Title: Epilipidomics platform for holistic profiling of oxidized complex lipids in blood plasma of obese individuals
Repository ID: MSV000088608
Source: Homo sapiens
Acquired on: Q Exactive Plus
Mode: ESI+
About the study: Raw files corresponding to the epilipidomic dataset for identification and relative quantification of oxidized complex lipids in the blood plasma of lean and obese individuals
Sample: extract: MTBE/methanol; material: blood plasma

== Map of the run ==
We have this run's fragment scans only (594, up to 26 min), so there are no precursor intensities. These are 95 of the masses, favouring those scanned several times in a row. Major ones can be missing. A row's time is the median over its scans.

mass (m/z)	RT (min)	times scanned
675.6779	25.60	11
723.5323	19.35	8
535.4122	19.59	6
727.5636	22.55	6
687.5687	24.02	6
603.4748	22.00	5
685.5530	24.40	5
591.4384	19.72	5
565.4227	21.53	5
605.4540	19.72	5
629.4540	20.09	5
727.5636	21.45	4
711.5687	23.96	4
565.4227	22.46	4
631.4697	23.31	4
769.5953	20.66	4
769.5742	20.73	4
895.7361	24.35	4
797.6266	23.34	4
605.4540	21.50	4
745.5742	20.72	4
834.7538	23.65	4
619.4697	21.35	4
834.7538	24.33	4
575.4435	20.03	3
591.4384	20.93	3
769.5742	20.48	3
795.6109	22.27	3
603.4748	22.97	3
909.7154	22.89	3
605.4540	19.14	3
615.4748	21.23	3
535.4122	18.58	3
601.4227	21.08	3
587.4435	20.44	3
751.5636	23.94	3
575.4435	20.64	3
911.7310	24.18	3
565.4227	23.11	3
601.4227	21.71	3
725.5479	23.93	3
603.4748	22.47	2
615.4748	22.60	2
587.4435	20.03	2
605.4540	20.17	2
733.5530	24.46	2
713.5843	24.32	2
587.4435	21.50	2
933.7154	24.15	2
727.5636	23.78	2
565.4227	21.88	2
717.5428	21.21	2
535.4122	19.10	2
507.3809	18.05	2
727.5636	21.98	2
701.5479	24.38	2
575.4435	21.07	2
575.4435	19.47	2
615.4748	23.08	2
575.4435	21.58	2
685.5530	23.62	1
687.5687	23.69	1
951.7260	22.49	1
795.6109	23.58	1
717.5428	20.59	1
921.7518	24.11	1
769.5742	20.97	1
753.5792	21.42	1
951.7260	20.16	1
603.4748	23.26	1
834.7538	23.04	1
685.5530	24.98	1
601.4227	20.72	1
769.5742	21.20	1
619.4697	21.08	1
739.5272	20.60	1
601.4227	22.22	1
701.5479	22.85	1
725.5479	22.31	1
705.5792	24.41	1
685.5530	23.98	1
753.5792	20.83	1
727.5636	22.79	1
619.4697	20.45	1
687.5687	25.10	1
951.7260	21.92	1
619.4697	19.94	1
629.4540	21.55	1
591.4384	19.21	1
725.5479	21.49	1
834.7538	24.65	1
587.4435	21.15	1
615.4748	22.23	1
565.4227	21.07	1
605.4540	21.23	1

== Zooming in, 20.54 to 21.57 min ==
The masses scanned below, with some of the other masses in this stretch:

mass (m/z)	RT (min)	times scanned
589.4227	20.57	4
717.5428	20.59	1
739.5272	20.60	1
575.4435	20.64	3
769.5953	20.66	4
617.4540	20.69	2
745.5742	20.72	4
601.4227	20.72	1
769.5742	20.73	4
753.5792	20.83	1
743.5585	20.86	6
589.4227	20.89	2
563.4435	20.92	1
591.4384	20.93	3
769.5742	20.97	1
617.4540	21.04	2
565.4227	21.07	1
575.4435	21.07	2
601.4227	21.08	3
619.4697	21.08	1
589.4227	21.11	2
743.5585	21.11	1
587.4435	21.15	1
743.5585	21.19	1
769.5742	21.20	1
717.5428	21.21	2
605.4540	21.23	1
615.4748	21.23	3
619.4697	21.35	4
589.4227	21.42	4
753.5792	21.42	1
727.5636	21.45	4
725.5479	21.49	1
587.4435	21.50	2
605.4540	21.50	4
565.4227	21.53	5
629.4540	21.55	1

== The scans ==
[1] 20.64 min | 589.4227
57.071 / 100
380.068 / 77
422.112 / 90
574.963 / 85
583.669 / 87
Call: Tentative composition C32H62O7P+. A better scan would help confirm this.

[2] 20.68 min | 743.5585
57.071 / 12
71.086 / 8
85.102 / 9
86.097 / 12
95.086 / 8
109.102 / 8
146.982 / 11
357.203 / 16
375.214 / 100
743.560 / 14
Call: Fragments with one fitting formula: 109.102 C8H13+, 95.086 C7H11+, 86.097 C5H12N+, 85.102 C6H13+. No formula scored well. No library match.

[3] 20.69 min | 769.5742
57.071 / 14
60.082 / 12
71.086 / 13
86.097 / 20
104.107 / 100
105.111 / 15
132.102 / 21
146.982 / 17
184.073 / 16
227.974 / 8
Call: Fragments with one fitting formula: 104.107 C5H14NO+, 86.097 C5H12N+, 71.086 C5H11+. Commonly read as 104.107 (choline), though other structures fit. No formula scored well. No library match.

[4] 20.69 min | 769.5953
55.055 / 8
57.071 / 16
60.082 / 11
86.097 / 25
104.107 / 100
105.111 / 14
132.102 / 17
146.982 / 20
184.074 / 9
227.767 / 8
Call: Fragments with one fitting formula: 132.102 C6H14NO2+, 104.107 C5H14NO+, 86.097 C5H12N+. Commonly read as 104.107 (choline), though other structures fit. No formula scored well. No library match.

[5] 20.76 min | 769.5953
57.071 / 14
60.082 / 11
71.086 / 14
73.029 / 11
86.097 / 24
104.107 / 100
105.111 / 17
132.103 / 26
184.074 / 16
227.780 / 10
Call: Fragments with one fitting formula: 132.103 C6H14NO2+, 104.107 C5H14NO+, 86.097 C5H12N+, 73.029 C3H5O2+. Commonly read as 104.107 (choline), though other structures fit. No formula scored well. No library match.

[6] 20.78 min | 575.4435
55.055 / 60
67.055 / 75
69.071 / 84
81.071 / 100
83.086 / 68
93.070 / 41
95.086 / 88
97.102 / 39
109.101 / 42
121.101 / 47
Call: Fragments with one fitting formula: 95.086 C7H11+, 83.086 C6H11+, 81.071 C6H9+, 69.071 C5H9+, 67.055 C5H7+. Tentative formulas, best first: C32H64O6P+ 0.56. Top candidate: [M+H]+ of C32H63O6P. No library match.

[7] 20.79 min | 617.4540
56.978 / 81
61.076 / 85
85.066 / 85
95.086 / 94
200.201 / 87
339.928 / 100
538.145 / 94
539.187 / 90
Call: Tentative composition C34H66O7P+. A better scan would help confirm this. Some main peaks are unassigned, so the spectrum may be mixed.

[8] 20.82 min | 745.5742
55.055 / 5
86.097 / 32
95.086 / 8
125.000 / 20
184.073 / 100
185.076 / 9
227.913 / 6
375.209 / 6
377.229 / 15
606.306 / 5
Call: Fragments with one fitting formula: 95.086 C7H11+, 86.097 C5H12N+. No formula scored well. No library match.

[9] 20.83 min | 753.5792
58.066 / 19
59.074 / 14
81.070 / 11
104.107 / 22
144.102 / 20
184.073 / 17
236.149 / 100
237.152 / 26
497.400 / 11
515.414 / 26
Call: Fragments with one fitting formula: 104.107 C5H14NO+, 81.070 C6H9+. Commonly read as 104.107 (choline), though other structures fit. No formula scored well. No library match.

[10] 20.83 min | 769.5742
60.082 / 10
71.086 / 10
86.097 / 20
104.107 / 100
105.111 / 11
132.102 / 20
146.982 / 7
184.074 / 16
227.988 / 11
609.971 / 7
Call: Fragments with one fitting formula: 132.102 C6H14NO2+, 104.107 C5H14NO+, 86.097 C5H12N+. Commonly read as 104.107 (choline), though other structures fit. No formula scored well. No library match.

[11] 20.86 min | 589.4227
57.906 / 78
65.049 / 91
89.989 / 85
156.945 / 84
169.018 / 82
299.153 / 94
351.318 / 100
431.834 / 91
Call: Tentative composition C32H62O7P+. A better scan would help confirm this.

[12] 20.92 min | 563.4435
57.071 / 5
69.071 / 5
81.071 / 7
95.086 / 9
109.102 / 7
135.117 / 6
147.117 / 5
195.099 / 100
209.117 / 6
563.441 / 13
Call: Assigned ions: 195.099 C9H16NaO3+, 95.086 C7H11+. Tentative composition C36H60NaO3+. Likely class: Steroids and steroid derivatives.
Chance of each structure for C36H60O3 [M+Na]+: 0.34 CC(C)CCCC(C)C1CCC2C3CC=C4CC(OC(=O)CCCCCCCC=O)CCC4(C)C3CCC12C | 0.07 CC(=O)CCCCCCC(=O)OC1CCC2(C)C(=CCC3C2CCC2(C)C(C(C)CCCC(C)C)CCC32)C1 | 0.59 none of these

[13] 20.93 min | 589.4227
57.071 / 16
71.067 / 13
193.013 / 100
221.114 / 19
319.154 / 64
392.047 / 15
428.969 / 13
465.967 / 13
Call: Tentative composition C32H62O7P+. A better scan would help confirm this.

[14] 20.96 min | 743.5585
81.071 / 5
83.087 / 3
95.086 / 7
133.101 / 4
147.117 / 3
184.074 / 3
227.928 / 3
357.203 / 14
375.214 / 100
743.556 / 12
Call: Fragments with one fitting formula: 95.086 C7H11+, 81.071 C6H9+. No formula scored well. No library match.

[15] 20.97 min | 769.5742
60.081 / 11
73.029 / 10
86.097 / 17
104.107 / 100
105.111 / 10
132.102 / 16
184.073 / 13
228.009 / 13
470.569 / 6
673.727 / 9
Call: Fragments with one fitting formula: 104.107 C5H14NO+, 86.097 C5H12N+, 73.029 C3H5O2+, 60.081 C3H10N+. Commonly read as 104.107 (choline), though other structures fit. No formula scored well. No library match.

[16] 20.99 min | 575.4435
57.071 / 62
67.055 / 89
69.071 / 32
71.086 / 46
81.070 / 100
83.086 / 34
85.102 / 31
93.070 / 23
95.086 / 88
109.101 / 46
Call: Fragments with one fitting formula: 109.101 C8H13+, 95.086 C7H11+, 85.102 C6H13+, 83.086 C6H11+, 81.070 C6H9+. No formula scored well. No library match.

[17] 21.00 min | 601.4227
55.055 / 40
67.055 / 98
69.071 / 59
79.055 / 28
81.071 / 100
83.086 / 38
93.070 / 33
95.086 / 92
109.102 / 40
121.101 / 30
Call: Fragments with one fitting formula: 109.102 C8H13+, 95.086 C7H11+, 83.086 C6H11+, 81.071 C6H9+, 69.071 C5H9+. No formula scored well. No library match.

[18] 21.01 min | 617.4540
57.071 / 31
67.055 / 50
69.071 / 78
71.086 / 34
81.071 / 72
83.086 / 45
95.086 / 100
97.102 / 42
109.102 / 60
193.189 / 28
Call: Peaks explained: 109.102 C8H13+, 95.086 C7H11+, 83.086 C6H11+, 81.071 C6H9+, 69.071 C5H9+, 67.055 C5H7+. A weak lead: PA 31:0, C34H67O8P, [M+H-H2O]+.

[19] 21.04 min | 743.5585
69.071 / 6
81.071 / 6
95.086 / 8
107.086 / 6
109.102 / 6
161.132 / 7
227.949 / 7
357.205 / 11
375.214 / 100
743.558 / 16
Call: Fragments with one fitting formula: 109.102 C8H13+, 107.086 C8H11+, 95.086 C7H11+, 69.071 C5H9+. No formula scored well. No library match.

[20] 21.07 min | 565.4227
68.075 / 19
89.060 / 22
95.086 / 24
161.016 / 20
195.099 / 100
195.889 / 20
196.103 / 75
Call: Fragments with one fitting formula: 95.086 C7H11+, 89.060 C4H9O2+. Commonly read as 89.060 (polyethylene glycol unit), though other structures fit. No formula scored well. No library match.

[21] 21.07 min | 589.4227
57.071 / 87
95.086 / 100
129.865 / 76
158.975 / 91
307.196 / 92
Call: Tentative composition C32H62O7P+. A better scan would help confirm this.

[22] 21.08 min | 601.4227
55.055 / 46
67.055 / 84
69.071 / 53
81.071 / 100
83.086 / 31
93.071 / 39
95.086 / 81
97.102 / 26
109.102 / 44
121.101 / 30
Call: Fragments with one fitting formula: 109.102 C8H13+, 95.086 C7H11+, 93.071 C7H9+, 83.086 C6H11+, 81.071 C6H9+. No formula scored well. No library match.

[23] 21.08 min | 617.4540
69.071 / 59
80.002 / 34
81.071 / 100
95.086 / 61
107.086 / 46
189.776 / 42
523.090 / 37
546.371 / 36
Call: A weak lead: PA 31:0, C34H67O8P, [M+H-H2O]+. A better scan would help confirm this.

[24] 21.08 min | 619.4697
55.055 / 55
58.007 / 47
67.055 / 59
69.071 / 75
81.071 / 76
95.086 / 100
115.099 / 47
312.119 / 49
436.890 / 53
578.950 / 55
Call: A weak lead: PA O-31:1, C34H67O7P, [M+H]+. A better scan would help confirm this.

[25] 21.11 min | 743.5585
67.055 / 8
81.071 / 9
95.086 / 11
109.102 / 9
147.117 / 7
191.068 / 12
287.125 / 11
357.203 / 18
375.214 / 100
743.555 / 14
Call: Fragments with one fitting formula: 109.102 C8H13+, 95.086 C7H11+, 81.071 C6H9+, 67.055 C5H7+. No formula scored well. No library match.

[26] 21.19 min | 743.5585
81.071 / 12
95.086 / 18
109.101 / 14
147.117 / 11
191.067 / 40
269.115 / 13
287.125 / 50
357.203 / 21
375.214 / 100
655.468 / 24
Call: Assigned ions: 269.115 C15H18NaO3+, 109.101 C8H13+, 95.086 C7H11+. Tentative composition C47H76NaO5+.

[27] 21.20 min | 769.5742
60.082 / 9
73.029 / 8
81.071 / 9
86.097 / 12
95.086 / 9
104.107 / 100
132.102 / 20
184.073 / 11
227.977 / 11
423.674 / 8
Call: Fragments with one fitting formula: 132.102 C6H14NO2+, 104.107 C5H14NO+, 95.086 C7H11+, 86.097 C5H12N+. Commonly read as 104.107 (choline), though other structures fit. No formula scored well. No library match.

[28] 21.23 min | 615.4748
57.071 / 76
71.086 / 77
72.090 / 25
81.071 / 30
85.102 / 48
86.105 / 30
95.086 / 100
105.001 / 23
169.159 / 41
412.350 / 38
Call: Fragments with one fitting formula: 95.086 C7H11+, 85.102 C6H13+, 81.071 C6H9+. No formula scored well. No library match.

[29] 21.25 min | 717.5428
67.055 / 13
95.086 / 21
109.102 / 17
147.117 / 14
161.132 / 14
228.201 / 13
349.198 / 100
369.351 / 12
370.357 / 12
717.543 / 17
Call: Fragments with one fitting formula: 109.102 C8H13+, 95.086 C7H11+. No formula scored well. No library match.

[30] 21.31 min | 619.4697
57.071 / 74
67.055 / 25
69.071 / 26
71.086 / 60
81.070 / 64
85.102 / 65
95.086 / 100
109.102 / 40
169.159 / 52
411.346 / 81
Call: Fragments with one fitting formula: 169.159 C11H21O+, 95.086 C7H11+, 85.102 C6H13+, 81.070 C6H9+, 71.086 C5H11+. No formula scored well. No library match.

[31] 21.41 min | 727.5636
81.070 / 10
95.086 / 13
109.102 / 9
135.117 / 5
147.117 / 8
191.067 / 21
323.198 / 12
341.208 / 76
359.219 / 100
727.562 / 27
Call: Assigned product ions: 147.117 C11H15+, 135.117 C10H15+, 109.102 C8H13+, 95.086 C7H11+, 81.070 C6H9+. Tentative composition C47H76NaO4+.

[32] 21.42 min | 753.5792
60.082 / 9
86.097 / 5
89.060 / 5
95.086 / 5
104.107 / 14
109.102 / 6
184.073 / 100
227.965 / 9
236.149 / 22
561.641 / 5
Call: Fragments with one fitting formula: 109.102 C8H13+, 104.107 C5H14NO+, 95.086 C7H11+. No formula scored well. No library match.

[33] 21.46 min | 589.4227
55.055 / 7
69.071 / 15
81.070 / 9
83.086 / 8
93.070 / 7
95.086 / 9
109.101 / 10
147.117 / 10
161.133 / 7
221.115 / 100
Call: Tentative composition C32H62O7P+. A better scan would help confirm this. Some main peaks are unassigned, so the spectrum may be mixed.

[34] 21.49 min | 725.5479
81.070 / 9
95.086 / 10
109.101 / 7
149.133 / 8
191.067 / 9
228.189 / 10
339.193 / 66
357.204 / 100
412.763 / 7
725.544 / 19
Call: Fragments with one fitting formula: 109.101 C8H13+, 95.086 C7H11+, 81.070 C6H9+. No formula scored well. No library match.

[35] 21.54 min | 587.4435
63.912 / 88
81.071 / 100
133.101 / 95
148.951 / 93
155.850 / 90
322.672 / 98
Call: Tentative composition C33H64O6P+. A better scan would help confirm this.

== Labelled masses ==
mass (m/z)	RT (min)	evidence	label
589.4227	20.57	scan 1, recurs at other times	tentatively C32H62O7P+ (perhaps background, or a peak's tail)
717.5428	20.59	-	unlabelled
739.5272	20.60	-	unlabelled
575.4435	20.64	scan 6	unlabelled
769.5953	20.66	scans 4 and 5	unlabelled
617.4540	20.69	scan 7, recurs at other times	tentatively C34H66O7P+ (the spectrum may be mixed) (perhaps background, or a peak's tail)
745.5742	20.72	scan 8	unlabelled
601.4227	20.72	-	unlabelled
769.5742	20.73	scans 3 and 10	unlabelled
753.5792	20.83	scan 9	unlabelled
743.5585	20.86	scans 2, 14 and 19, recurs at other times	unlabelled (perhaps background, or a peak's tail)
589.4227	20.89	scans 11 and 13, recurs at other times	tentatively C32H62O7P+ (perhaps background, or a peak's tail)
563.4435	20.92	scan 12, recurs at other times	tentatively C36H60NaO3+ (perhaps background, or a peak's tail)
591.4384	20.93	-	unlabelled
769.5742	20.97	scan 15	unlabelled
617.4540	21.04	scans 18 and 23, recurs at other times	tentatively PA 31:0, C34H67O8P [M+H-H2O]+ (perhaps background, or a peak's tail)
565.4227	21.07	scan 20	unlabelled
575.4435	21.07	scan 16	unlabelled
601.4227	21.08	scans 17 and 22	unlabelled
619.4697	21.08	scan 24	tentatively PA O-31:1, C34H67O7P [M+H]+
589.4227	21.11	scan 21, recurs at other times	tentatively C32H62O7P+ (perhaps background, or a peak's tail)
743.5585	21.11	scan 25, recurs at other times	unlabelled (perhaps background, or a peak's tail)
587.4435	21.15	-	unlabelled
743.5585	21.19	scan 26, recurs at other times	tentatively C47H76NaO5+ (perhaps background, or a peak's tail)
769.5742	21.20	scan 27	unlabelled
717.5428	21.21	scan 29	unlabelled
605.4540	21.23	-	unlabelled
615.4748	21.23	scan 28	unlabelled
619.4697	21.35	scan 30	unlabelled
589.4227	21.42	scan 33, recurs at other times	tentatively C32H62O7P+ (the spectrum may be mixed) (perhaps background, or a peak's tail)
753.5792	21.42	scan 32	unlabelled
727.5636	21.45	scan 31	tentatively C47H76NaO4+
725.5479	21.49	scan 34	unlabelled
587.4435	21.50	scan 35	tentatively C33H64O6P+
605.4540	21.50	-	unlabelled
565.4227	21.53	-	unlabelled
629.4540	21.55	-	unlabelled